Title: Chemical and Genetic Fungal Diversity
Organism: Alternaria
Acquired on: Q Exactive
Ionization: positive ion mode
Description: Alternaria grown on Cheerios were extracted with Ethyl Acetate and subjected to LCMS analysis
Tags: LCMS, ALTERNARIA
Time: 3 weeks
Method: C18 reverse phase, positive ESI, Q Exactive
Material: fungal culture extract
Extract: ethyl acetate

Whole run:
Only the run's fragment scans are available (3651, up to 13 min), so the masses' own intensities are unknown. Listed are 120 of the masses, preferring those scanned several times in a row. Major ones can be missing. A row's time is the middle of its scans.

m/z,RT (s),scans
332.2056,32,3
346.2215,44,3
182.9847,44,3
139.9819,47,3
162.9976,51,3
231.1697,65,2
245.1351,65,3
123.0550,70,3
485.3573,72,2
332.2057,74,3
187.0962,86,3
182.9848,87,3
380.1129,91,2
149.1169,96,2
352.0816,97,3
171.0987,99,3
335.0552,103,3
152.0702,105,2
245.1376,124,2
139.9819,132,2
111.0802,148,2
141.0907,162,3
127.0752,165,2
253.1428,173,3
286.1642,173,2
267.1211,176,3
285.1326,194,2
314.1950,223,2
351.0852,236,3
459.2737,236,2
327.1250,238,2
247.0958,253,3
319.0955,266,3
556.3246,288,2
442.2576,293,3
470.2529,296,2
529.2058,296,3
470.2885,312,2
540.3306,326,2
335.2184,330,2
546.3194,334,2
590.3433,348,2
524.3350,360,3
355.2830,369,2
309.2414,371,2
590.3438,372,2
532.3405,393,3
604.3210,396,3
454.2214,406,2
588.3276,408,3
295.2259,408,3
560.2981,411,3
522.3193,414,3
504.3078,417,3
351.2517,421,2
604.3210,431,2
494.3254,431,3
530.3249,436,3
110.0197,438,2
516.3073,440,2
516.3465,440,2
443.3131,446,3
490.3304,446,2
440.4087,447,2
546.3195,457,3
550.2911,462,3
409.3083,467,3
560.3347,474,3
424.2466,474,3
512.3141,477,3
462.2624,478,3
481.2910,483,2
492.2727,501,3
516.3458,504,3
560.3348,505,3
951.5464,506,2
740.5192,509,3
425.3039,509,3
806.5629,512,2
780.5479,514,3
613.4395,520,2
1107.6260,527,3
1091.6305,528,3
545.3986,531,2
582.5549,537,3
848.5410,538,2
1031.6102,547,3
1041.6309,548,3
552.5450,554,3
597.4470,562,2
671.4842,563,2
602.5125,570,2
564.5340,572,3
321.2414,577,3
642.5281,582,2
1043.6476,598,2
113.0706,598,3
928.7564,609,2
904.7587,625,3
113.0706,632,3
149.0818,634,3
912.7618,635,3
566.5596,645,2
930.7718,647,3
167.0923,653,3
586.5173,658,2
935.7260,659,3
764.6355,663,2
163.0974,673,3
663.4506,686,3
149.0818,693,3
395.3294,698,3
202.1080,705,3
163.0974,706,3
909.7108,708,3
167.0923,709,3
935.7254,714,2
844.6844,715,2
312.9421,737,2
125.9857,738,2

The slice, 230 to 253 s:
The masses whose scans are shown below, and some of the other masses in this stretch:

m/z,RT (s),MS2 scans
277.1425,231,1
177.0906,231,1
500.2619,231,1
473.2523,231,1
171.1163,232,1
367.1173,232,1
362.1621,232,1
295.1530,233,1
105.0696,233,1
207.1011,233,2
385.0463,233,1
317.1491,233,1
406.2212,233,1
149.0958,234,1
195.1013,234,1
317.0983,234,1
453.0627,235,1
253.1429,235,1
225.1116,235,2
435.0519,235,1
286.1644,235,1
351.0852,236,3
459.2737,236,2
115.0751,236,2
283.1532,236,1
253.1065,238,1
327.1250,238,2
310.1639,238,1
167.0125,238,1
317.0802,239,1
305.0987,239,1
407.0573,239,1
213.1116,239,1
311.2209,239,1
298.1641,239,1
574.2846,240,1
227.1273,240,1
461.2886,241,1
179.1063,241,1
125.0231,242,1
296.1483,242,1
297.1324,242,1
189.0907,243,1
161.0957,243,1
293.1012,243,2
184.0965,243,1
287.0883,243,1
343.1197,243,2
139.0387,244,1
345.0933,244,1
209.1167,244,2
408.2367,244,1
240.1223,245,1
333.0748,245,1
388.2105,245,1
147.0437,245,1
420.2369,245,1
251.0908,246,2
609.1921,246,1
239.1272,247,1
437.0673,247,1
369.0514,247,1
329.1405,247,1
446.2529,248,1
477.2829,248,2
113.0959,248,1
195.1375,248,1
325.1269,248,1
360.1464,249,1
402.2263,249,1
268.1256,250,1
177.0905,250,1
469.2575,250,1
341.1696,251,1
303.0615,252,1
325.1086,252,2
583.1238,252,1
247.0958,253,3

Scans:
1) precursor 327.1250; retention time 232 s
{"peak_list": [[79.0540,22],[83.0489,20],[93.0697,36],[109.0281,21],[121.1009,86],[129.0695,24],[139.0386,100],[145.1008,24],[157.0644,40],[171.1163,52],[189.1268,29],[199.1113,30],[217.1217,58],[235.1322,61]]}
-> Ion formula probably C16H23O5S+. (p = 0.78).
Assigned peaks: m/z 79.0540 C6H7+; m/z 83.0489 C5H7O+; m/z 93.0697 C7H9+; m/z 109.0281 C6H5O2+; m/z 129.0695 C10H9+; m/z 139.0386 C7H7O3+; m/z 145.1008 C11H13+; m/z 157.0644 C11H9O+; m/z 171.1163 C13H15+; m/z 189.1268 C13H17O+; m/z 199.1113 C14H15O+; m/z 217.1217 C14H17O2+; m/z 235.1322 C14H19O3+

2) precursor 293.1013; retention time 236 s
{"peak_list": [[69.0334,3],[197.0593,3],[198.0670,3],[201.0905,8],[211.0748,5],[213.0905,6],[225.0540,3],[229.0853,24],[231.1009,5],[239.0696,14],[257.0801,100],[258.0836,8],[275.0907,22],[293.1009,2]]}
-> Neutral formula C15H16O6 ([M+H]+); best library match Altenuene, SMILES COc1cc(O)c2c(c1)C1=CC(O)C(O)CC1(C)OC2=O. No standard was run, so an isomer is possible. Compound class: Organoheterocyclic compounds > Benzopyrans.
Assigned peaks: m/z 69.0334 C4H5O+; m/z 197.0593 C13H9O2+; m/z 201.0905 C13H13O2+; m/z 211.0748 C14H11O2+; m/z 213.0905 C14H13O2+; m/z 225.0540 C14H9O3+; m/z 229.0853 C14H13O3+; m/z 231.1009 C14H15O3+; m/z 239.0696 C15H11O3+; m/z 257.0801 C15H13O4+; m/z 275.0907 C15H15O5+; m/z 293.1009 C15H17O6+ (precursor)

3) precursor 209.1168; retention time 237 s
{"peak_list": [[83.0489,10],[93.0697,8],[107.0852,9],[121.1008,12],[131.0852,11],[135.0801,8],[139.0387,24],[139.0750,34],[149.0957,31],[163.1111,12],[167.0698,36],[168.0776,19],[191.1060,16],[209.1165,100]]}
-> The ion is best explained as C12H17O3+.
Assigned peaks: m/z 83.0489 C5H7O+; m/z 93.0697 C7H9+; m/z 107.0852 C8H11+; m/z 131.0852 C10H11+; m/z 135.0801 C9H11O+; m/z 139.0387 C7H7O3+; m/z 139.0750 C8H11O2+; m/z 149.0957 C10H13O+; m/z 163.1111 C11H15O+; m/z 167.0698 C9H11O3+; m/z 168.0776 C9H12O3+•; m/z 191.1060 C12H15O2+; m/z 209.1165 C12H17O3+ (precursor)

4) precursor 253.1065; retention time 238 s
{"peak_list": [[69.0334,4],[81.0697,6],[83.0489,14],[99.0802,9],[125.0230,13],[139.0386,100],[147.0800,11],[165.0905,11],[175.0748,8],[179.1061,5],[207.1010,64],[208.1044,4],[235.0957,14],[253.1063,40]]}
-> Composition C13H17O5+; not identified further. (p = 1.00).
Assigned peaks: m/z 69.0334 C4H5O+; m/z 81.0697 C6H9+; m/z 83.0489 C5H7O+; m/z 99.0802 C6H11O+; m/z 125.0230 C6H5O3+; m/z 139.0386 C7H7O3+; m/z 147.0800 C10H11O+; m/z 165.0905 C10H13O2+; m/z 175.0748 C11H11O2+; m/z 179.1061 C11H15O2+; m/z 207.1010 C12H15O3+; m/z 235.0957 C13H15O4+; m/z 253.1063 C13H17O5+ (precursor)

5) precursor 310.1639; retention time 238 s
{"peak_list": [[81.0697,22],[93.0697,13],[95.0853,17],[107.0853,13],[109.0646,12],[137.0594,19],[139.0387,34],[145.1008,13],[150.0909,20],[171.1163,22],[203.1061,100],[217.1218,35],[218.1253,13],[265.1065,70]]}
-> Ion formula probably C16H24NO5+. (p = 0.83).
Assigned peaks: m/z 81.0697 C6H9+; m/z 93.0697 C7H9+; m/z 95.0853 C7H11+; m/z 107.0853 C8H11+; m/z 109.0646 C7H9O+; m/z 137.0594 C8H9O2+; m/z 139.0387 C7H7O3+; m/z 145.1008 C11H13+; m/z 150.0909 C9H12NO+; m/z 171.1163 C13H15+; m/z 203.1061 C13H15O2+; m/z 217.1218 C14H17O2+; m/z 265.1065 C14H17O5+

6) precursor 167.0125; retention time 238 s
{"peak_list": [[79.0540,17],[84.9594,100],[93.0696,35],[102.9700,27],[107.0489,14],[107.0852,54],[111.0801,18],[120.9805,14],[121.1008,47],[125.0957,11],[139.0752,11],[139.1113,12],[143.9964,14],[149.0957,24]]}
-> Reads as calcium adduct ion (CaC5H7N2O2+). This scan alone may not settle the call. (p = 0.73)

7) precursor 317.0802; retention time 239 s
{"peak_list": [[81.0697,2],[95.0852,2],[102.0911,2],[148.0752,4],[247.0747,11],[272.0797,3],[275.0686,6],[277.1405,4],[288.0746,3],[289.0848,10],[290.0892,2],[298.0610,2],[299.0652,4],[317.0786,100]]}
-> C20H13O4+; most likely C20H12O4 as [M+H]+. No structure assigned.

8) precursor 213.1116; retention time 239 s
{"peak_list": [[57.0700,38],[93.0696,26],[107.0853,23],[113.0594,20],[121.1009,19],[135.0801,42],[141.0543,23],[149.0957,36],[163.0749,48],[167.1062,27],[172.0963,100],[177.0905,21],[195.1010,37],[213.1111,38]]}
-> C11H17O4+; most likely C11H16O4 as [M+H]+. No structure assigned. (p = 0.92).
Assigned peaks: m/z 57.0700 C4H9+; m/z 93.0696 C7H9+; m/z 107.0853 C8H11+; m/z 113.0594 C6H9O2+; m/z 135.0801 C9H11O+; m/z 141.0543 C7H9O3+; m/z 149.0957 C10H13O+; m/z 163.0749 C10H11O2+; m/z 167.1062 C10H15O2+; m/z 177.0905 C11H13O2+; m/z 195.1010 C11H15O3+; m/z 213.1111 C11H17O4+ (precursor)

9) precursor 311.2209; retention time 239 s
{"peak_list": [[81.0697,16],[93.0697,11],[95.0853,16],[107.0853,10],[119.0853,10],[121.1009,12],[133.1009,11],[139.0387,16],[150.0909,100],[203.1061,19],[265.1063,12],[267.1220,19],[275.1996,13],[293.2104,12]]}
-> Composition C18H31O4+; not identified further. This scan alone may not settle the call. Some main peaks are unassigned, so the spectrum may be mixed.

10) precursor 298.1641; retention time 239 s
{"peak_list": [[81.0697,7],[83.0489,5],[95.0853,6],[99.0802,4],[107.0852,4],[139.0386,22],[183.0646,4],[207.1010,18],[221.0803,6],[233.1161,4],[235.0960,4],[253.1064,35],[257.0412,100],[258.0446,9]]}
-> C15H24NO5+; most likely C15H20O5 as [M+NH4]+. No structure assigned. Some main peaks are unassigned, so the spectrum may be mixed.

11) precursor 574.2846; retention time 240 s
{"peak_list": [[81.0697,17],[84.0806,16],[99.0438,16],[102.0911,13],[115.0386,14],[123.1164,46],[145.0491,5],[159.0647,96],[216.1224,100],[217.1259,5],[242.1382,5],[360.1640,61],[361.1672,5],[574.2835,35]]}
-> Ion formula probably C27H44NO12+. (p = 0.78).
Assigned peaks: m/z 81.0697 C6H9+; m/z 84.0806 C5H10N+; m/z 99.0438 C5H7O2+; m/z 102.0911 C5H12NO+; m/z 115.0386 C5H7O3+; m/z 123.1164 C9H15+; m/z 145.0491 C6H9O4+; m/z 159.0647 C7H11O4+; m/z 216.1224 C10H18NO4+; m/z 242.1382 C12H20NO4+; m/z 360.1640 C16H26NO8+; m/z 574.2835 C27H44NO12+ (precursor)

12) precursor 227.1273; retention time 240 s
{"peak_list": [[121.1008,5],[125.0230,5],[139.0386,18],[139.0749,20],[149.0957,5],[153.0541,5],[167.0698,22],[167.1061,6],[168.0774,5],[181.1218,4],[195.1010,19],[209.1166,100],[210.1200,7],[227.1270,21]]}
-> C12H19O4+; most likely C12H18O4 as [M+H]+. No structure assigned. (p = 0.99). Likely class: Pyrans.
Ranked candidates for C12H18O4 [M+H]+: Scopupyrone, COc1cc(C(C)CC(C)O)oc(=O)c1C (0.31); other (0.69)
Assigned peaks: m/z 125.0230 C6H5O3+; m/z 139.0386 C7H7O3+; m/z 139.0749 C8H11O2+; m/z 149.0957 C10H13O+; m/z 153.0541 C8H9O3+; m/z 167.0698 C9H11O3+; m/z 167.1061 C10H15O2+; m/z 181.1218 C11H17O2+; m/z 195.1010 C11H15O3+; m/z 209.1166 C12H17O3+; m/z 227.1270 C12H19O4+ (precursor)

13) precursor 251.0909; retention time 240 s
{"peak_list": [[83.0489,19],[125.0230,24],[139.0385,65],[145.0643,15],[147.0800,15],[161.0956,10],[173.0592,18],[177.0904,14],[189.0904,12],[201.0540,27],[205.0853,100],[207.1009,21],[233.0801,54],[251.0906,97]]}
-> Composition C13H15O5+; not identified further. (p = 1.00).
Assigned peaks: m/z 83.0489 C5H7O+; m/z 125.0230 C6H5O3+; m/z 139.0385 C7H7O3+; m/z 145.0643 C10H9O+; m/z 147.0800 C10H11O+; m/z 161.0956 C11H13O+; m/z 173.0592 C11H9O2+; m/z 177.0904 C11H13O2+; m/z 189.0904 C12H13O2+; m/z 201.0540 C12H9O3+; m/z 205.0853 C12H13O3+; m/z 207.1009 C12H15O3+; m/z 233.0801 C13H13O4+; m/z 251.0906 C13H15O5+ (precursor)

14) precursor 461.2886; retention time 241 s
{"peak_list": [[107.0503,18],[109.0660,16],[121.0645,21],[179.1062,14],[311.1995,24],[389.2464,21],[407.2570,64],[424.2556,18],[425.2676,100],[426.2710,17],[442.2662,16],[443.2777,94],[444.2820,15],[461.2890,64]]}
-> C27H41O6+; most likely C27H40O6 as [M+H]+. No structure assigned. (p = 0.77). Likely class: Steroids and steroid derivatives.
Assigned peaks: m/z 121.0645 C8H9O+; m/z 179.1062 C11H15O2+; m/z 311.1995 C21H27O2+; m/z 389.2464 C27H33O2+; m/z 407.2570 C27H35O3+; m/z 425.2676 C27H37O4+; m/z 443.2777 C27H39O5+; m/z 461.2890 C27H41O6+ (precursor)

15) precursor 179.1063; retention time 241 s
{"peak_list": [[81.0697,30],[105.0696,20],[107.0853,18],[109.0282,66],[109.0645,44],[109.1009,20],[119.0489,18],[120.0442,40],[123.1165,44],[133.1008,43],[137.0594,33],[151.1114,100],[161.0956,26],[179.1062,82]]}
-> Composition C11H15O2+; not identified further. (p = 1.00).
Assigned peaks: m/z 81.0697 C6H9+; m/z 105.0696 C8H9+; m/z 107.0853 C8H11+; m/z 109.0282 C6H5O2+; m/z 109.0645 C7H9O+; m/z 109.1009 C8H13+; m/z 119.0489 C8H7O+; m/z 123.1165 C9H15+; m/z 137.0594 C8H9O2+; m/z 151.1114 C10H15O+; m/z 161.0956 C11H13O+; m/z 179.1062 C11H15O2+ (precursor)

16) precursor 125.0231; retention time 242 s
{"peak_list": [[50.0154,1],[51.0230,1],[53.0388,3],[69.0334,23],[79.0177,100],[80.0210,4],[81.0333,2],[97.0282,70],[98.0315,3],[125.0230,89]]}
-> Composition C6H5O3+; not identified further. (p = 1.00).
Assigned peaks: m/z 69.0334 C4H5O+; m/z 79.0177 C5H3O+; m/z 97.0282 C5H5O2+; m/z 125.0230 C6H5O3+ (precursor)

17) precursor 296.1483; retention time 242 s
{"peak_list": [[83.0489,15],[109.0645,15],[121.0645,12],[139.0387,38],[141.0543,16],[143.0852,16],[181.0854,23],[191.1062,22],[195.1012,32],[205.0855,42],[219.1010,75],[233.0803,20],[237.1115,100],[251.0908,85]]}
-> Composition C15H22NO5+; not identified further. (p = 0.99).
Assigned peaks: m/z 83.0489 C5H7O+; m/z 109.0645 C7H9O+; m/z 121.0645 C8H9O+; m/z 139.0387 C7H7O3+; m/z 141.0543 C7H9O3+; m/z 143.0852 C11H11+; m/z 181.0854 C10H13O3+; m/z 191.1062 C12H15O2+; m/z 195.1012 C11H15O3+; m/z 205.0855 C12H13O3+; m/z 219.1010 C13H15O3+; m/z 233.0803 C13H13O4+; m/z 237.1115 C13H17O4+; m/z 251.0908 C13H15O5+

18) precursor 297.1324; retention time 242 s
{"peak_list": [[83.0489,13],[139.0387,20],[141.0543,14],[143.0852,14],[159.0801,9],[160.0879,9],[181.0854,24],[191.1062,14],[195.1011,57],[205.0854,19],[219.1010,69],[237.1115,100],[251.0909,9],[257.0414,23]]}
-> C15H21O6+; most likely C15H20O6 as [M+H]+. No structure assigned. (p = 0.98).
Assigned peaks: m/z 83.0489 C5H7O+; m/z 139.0387 C7H7O3+; m/z 141.0543 C7H9O3+; m/z 143.0852 C11H11+; m/z 159.0801 C11H11O+; m/z 181.0854 C10H13O3+; m/z 191.1062 C12H15O2+; m/z 195.1011 C11H15O3+; m/z 205.0854 C12H13O3+; m/z 219.1010 C13H15O3+; m/z 237.1115 C13H17O4+; m/z 251.0909 C13H15O5+

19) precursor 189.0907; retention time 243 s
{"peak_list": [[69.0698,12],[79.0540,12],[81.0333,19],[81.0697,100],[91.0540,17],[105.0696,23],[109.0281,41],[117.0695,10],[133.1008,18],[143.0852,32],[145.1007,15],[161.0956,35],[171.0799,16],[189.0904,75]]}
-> Composition C12H13O2+; not identified further. (p = 1.00).
Assigned peaks: m/z 69.0698 C5H9+; m/z 79.0540 C6H7+; m/z 81.0333 C5H5O+; m/z 81.0697 C6H9+; m/z 91.0540 C7H7+; m/z 105.0696 C8H9+; m/z 109.0281 C6H5O2+; m/z 117.0695 C9H9+; m/z 143.0852 C11H11+; m/z 145.1007 C11H13+; m/z 161.0956 C11H13O+; m/z 171.0799 C12H11O+; m/z 189.0904 C12H13O2+ (precursor)

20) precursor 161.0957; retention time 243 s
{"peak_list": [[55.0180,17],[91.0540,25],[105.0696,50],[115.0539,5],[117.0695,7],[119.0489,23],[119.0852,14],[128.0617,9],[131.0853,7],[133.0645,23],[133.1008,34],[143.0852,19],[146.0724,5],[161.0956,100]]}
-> Composition C11H13O+; not identified further. (p = 1.00).
Assigned peaks: m/z 55.0180 C3H3O+; m/z 91.0540 C7H7+; m/z 105.0696 C8H9+; m/z 115.0539 C9H7+; m/z 117.0695 C9H9+; m/z 119.0489 C8H7O+; m/z 119.0852 C9H11+; m/z 128.0617 C10H8+•; m/z 131.0853 C10H11+; m/z 133.0645 C9H9O+; m/z 143.0852 C11H11+; m/z 146.0724 C10H10O+•; m/z 161.0956 C11H13O+ (precursor)

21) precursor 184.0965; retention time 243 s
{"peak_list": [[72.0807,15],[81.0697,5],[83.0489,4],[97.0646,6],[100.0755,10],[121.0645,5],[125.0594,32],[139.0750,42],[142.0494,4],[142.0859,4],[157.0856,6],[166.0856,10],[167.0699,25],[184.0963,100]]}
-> C9H14NO3+; most likely C9H13NO3 as [M+H]+. No structure assigned. (p = 0.85).
Ranked candidates for C9H13NO3 [M+H]+: 3-Aipta, CC(=O)C1=C(O)C(C(C)C)NC1=O (0.25); 5-ethyl-3-(1-hydroxyethylidene)piperidine-2,4-dione, CCC1CNC(=O)C(=C(C)O)C1=O (0.09); other (0.66)
Assigned peaks: m/z 72.0807 C4H10N+; m/z 81.0697 C6H9+; m/z 83.0489 C5H7O+; m/z 97.0646 C6H9O+; m/z 100.0755 C5H10NO+; m/z 121.0645 C8H9O+; m/z 125.0594 C7H9O2+; m/z 139.0750 C8H11O2+; m/z 142.0494 C6H8NO3+; m/z 142.0859 C7H12NO2+; m/z 157.0856 C8H13O3+; m/z 166.0856 C9H12NO2+; m/z 167.0699 C9H11O3+; m/z 184.0963 C9H14NO3+ (precursor)

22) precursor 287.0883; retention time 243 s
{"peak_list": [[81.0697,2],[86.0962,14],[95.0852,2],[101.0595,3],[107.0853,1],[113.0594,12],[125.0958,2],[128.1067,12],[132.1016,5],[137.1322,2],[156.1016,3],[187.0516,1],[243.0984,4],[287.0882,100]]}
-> Neutral losses: CO2 to 243.0984. Fragments with one fitting formula: 156.1016 C8H14NO2+, 132.1016 C6H14NO2+, 128.1067 C7H14NO+, 125.0958 C8H13O+, 113.0594 C6H9O2+, 107.0853 C8H11+, 101.0595 C5H9O2+, 95.0852 C7H11+, 86.0962 C5H12N+, 81.0697 C6H9+. Often a marker: 86.0962 (leucine or isoleucine immonium); isomers are possible. No confident formula. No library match.

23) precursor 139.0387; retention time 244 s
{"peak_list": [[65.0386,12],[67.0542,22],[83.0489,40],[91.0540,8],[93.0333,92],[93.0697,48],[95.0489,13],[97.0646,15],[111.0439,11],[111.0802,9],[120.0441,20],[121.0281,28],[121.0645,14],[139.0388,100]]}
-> Composition C7H7O3+; not identified further. May be an in-source fragment. (p = 1.00).
Assigned peaks: m/z 65.0386 C5H5+; m/z 67.0542 C5H7+; m/z 83.0489 C5H7O+; m/z 93.0333 C6H5O+; m/z 95.0489 C6H7O+; m/z 111.0439 C6H7O2+; m/z 121.0281 C7H5O2+; m/z 139.0388 C7H7O3+ (precursor)

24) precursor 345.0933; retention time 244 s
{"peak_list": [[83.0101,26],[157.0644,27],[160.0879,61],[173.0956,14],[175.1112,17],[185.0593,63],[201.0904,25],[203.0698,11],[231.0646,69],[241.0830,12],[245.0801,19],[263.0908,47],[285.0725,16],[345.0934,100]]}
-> C16H18NaO7+; most likely C16H18O7 as [M+Na]+. No structure assigned. (p = 0.97).
Assigned peaks: m/z 83.0101 C2H4NaO2+; m/z 157.0644 C11H9O+; m/z 160.0879 C11H12O+•; m/z 173.0956 C12H13O+; m/z 175.1112 C12H15O+; m/z 185.0593 C12H9O2+; m/z 201.0904 C13H13O2+; m/z 203.0698 C12H11O3+; m/z 231.0646 C13H11O4+; m/z 241.0830 C13H14NaO3+; m/z 245.0801 C14H13O4+; m/z 263.0908 C14H15O5+; m/z 285.0725 C14H14NaO5+; m/z 345.0934 C16H18NaO7+ (precursor)

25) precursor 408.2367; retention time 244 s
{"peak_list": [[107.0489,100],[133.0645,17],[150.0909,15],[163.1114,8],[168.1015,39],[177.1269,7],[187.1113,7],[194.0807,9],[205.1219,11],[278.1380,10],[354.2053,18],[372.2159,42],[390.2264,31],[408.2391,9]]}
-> C22H34NO6+; most likely C22H33NO6 as [M+H]+. No structure assigned. (p = 0.94).
Assigned peaks: m/z 107.0489 C7H7O+; m/z 133.0645 C9H9O+; m/z 150.0909 C9H12NO+; m/z 163.1114 C11H15O+; m/z 168.1015 C9H14NO2+; m/z 177.1269 C12H17O+; m/z 187.1113 C13H15O+; m/z 194.0807 C10H12NO3+; m/z 205.1219 C13H17O2+; m/z 278.1380 C15H20NO4+; m/z 354.2053 C22H28NO3+; m/z 372.2159 C22H30NO4+; m/z 390.2264 C22H32NO5+; m/z 408.2391 C22H34NO6+ (precursor)

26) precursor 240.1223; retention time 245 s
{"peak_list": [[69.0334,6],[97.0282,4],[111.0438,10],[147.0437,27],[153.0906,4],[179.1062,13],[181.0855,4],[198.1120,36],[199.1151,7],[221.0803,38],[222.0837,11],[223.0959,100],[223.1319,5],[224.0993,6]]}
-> Composition C12H18NO4+; not identified further. (p = 1.00).
Assigned peaks: m/z 69.0334 C4H5O+; m/z 111.0438 C6H7O2+; m/z 147.0437 C9H7O2+; m/z 153.0906 C9H13O2+; m/z 179.1062 C11H15O2+; m/z 198.1120 C10H16NO3+; m/z 223.0959 C12H15O4+

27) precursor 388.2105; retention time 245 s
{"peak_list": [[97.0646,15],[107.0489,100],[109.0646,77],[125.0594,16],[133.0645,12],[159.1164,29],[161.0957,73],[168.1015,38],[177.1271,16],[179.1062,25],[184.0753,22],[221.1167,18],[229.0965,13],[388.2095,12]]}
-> Composition C22H30NO5+; not identified further. (p = 0.98). Likely class: Benzene and substituted derivatives.
Assigned peaks: m/z 97.0646 C6H9O+; m/z 107.0489 C7H7O+; m/z 109.0646 C7H9O+; m/z 125.0594 C7H9O2+; m/z 133.0645 C9H9O+; m/z 159.1164 C12H15+; m/z 161.0957 C11H13O+; m/z 168.1015 C9H14NO2+; m/z 177.1271 C12H17O+; m/z 179.1062 C11H15O2+; m/z 184.0753 C12H10NO+; m/z 221.1167 C13H17O3+; m/z 388.2095 C22H30NO5+ (precursor)

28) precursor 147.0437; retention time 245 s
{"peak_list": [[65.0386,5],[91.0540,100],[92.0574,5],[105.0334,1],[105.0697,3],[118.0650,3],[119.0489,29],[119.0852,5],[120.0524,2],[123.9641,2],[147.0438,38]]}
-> Composition C9H7O2+; not identified further. (p = 1.00).
Assigned peaks: m/z 65.0386 C5H5+; m/z 91.0540 C7H7+; m/z 119.0489 C8H7O+; m/z 147.0438 C9H7O2+ (precursor)

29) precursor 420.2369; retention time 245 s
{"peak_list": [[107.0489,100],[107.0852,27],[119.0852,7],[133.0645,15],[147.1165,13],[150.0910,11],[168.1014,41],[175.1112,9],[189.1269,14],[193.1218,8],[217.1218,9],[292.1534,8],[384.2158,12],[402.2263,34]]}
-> C23H34NO6+; most likely C23H33NO6 as [M+H]+. No structure assigned. (p = 0.90).
Assigned peaks: m/z 107.0489 C7H7O+; m/z 107.0852 C8H11+; m/z 119.0852 C9H11+; m/z 133.0645 C9H9O+; m/z 150.0910 C9H12NO+; m/z 168.1014 C9H14NO2+; m/z 175.1112 C12H15O+; m/z 189.1269 C13H17O+; m/z 193.1218 C12H17O2+; m/z 217.1218 C14H17O2+; m/z 292.1534 C16H22NO4+; m/z 384.2158 C23H30NO4+; m/z 402.2263 C23H32NO5+

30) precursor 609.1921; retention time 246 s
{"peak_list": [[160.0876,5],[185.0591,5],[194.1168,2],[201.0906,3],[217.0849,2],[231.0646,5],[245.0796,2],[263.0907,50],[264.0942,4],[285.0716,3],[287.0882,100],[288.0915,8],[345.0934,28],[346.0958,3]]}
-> Ion formula probably C30H34NaO12+. (p = 0.57).
Assigned peaks: m/z 185.0591 C12H9O2+; m/z 231.0646 C13H11O4+; m/z 263.0907 C14H15O5+; m/z 287.0882 C14H16NaO5+; m/z 345.0934 C16H18NaO7+

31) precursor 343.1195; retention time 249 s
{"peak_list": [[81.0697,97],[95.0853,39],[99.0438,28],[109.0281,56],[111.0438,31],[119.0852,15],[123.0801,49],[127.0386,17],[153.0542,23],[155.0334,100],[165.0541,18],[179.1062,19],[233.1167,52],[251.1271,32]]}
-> C16H23O6S+; most likely C16H22O6S as [M+H]+. No structure assigned. (p = 0.84).
Assigned peaks: m/z 81.0697 C6H9+; m/z 95.0853 C7H11+; m/z 99.0438 C5H7O2+; m/z 109.0281 C6H5O2+; m/z 111.0438 C6H7O2+; m/z 119.0852 C9H11+; m/z 123.0801 C8H11O+; m/z 127.0386 C6H7O3+; m/z 153.0542 C8H9O3+; m/z 155.0334 C7H7O4+; m/z 165.0541 C9H9O3+; m/z 179.1062 C11H15O2+; m/z 233.1167 C14H17O3+; m/z 251.1271 C14H19O4+

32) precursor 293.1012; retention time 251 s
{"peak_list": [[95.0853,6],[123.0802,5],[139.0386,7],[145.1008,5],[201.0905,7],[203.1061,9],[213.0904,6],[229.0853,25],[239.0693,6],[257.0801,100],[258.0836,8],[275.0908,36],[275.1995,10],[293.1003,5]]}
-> [M+H]+ of C15H16O6. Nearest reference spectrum Altenuene, O1C(=O)c2c(O)cc(OC)cc2C2=CC(O)C(O)CC12C; the fit is partial, so an isomer is as likely. Class: Organoheterocyclic compounds > Benzopyrans.
Assigned peaks: m/z 201.0905 C13H13O2+; m/z 203.1061 C13H15O2+; m/z 213.0904 C14H13O2+; m/z 229.0853 C14H13O3+; m/z 239.0693 C15H11O3+; m/z 257.0801 C15H13O4+; m/z 275.0908 C15H15O5+; m/z 293.1003 C15H17O6+ (precursor)

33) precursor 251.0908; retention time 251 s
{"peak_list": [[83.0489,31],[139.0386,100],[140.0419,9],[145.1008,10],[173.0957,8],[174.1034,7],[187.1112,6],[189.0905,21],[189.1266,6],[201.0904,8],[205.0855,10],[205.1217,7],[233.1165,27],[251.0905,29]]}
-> C13H15O5+; most likely C13H14O5 as [M+H]+. No structure assigned. (p = 0.92).
Assigned peaks: m/z 83.0489 C5H7O+; m/z 139.0386 C7H7O3+; m/z 145.1008 C11H13+; m/z 173.0957 C12H13O+; m/z 189.0905 C12H13O2+; m/z 205.0855 C12H13O3+; m/z 251.0905 C13H15O5+ (precursor)

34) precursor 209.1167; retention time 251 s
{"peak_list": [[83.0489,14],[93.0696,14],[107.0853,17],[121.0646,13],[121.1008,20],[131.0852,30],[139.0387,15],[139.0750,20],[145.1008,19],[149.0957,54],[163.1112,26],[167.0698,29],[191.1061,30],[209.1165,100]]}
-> Composition C12H17O3+; not identified further. (p = 1.00).
Assigned peaks: m/z 83.0489 C5H7O+; m/z 93.0696 C7H9+; m/z 107.0853 C8H11+; m/z 121.0646 C8H9O+; m/z 131.0852 C10H11+; m/z 139.0387 C7H7O3+; m/z 139.0750 C8H11O2+; m/z 145.1008 C11H13+; m/z 149.0957 C10H13O+; m/z 163.1112 C11H15O+; m/z 167.0698 C9H11O3+; m/z 191.1061 C12H15O2+; m/z 209.1165 C12H17O3+ (precursor)

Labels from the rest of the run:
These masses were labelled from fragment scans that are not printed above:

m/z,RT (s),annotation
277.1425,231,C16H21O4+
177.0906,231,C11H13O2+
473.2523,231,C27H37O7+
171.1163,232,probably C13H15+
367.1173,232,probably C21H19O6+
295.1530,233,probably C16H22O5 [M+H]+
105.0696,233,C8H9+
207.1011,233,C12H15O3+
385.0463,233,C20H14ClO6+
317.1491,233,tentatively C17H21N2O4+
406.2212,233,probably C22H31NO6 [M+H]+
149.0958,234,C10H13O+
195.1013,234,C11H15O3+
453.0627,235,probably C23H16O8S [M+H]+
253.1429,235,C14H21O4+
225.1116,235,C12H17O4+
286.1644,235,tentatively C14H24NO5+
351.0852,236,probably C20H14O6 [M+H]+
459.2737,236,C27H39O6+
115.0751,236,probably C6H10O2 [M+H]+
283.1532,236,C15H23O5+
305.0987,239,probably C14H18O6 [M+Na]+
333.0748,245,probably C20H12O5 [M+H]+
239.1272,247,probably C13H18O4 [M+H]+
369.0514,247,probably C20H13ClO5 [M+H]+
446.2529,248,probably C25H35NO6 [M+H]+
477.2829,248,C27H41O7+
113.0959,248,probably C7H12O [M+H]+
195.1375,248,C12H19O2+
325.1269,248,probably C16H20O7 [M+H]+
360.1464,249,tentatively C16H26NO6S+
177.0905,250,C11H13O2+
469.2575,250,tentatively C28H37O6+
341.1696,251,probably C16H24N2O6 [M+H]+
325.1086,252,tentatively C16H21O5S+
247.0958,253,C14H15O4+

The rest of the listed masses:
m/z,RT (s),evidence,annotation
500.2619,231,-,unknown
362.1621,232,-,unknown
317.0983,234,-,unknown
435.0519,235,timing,probably [M+H-H2O]+ of the molecule that gives 453.0627 (C23H16O8S)
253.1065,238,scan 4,C13H17O5+
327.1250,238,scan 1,tentatively C16H23O5S+
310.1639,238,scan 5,tentatively C16H24NO5+
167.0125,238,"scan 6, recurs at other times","probably a calcium adduct ion (perhaps background, or a peak's tail)"
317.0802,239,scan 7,probably C20H12O4 [M+H]+
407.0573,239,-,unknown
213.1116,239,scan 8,probably C11H16O4 [M+H]+
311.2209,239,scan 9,probably C18H31O4+ (the spectrum may be mixed)
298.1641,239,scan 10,probably C15H20O5 [M+NH4]+ (the spectrum may be mixed)
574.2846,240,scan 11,tentatively C27H44NO12+
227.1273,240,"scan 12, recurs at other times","probably C12H18O4 [M+H]+ (perhaps background, or a peak's tail)"
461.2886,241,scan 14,probably C27H40O6 [M+H]+
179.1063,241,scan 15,C11H15O2+
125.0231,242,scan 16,C6H5O3+
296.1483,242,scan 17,C15H22NO5+
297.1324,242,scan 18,probably C15H20O6 [M+H]+
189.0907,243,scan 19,C12H13O2+
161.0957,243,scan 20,C11H13O+
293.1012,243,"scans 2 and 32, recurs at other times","putatively Altenuene, C15H16O6 [M+H]+ (perhaps background, or a peak's tail)"
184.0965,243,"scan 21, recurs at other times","probably C9H13NO3 [M+H]+ (perhaps background, or a peak's tail)"
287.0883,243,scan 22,unknown
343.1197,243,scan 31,probably C16H22O6S [M+H]+
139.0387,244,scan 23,C7H7O3+
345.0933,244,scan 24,probably C16H18O7 [M+Na]+
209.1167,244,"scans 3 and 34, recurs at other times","C12H17O3+ (perhaps background, or a peak's tail)"
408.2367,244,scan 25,probably C22H33NO6 [M+H]+
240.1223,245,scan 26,C12H18NO4+
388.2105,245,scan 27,C22H30NO5+
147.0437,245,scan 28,C9H7O2+
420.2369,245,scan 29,probably C23H33NO6 [M+H]+
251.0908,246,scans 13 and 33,probably C13H14O5 [M+H]+
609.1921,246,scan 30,tentatively C30H34NaO12+
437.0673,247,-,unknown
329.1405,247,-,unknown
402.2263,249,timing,probably [M+H-H2O]+ of the molecule that gives 420.2369 (C23H33NO6)
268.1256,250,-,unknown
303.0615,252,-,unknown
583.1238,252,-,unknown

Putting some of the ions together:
- At 235 s, 2 masses probably come from one molecule, C23H16O8S: 453.0627 [M+H]+ and 435.0519 [M+H-H2O]+.
- At 245 s, 2 masses probably come from one molecule, C23H33NO6: 420.2369 [M+H]+ and 402.2263 [M+H-H2O]+.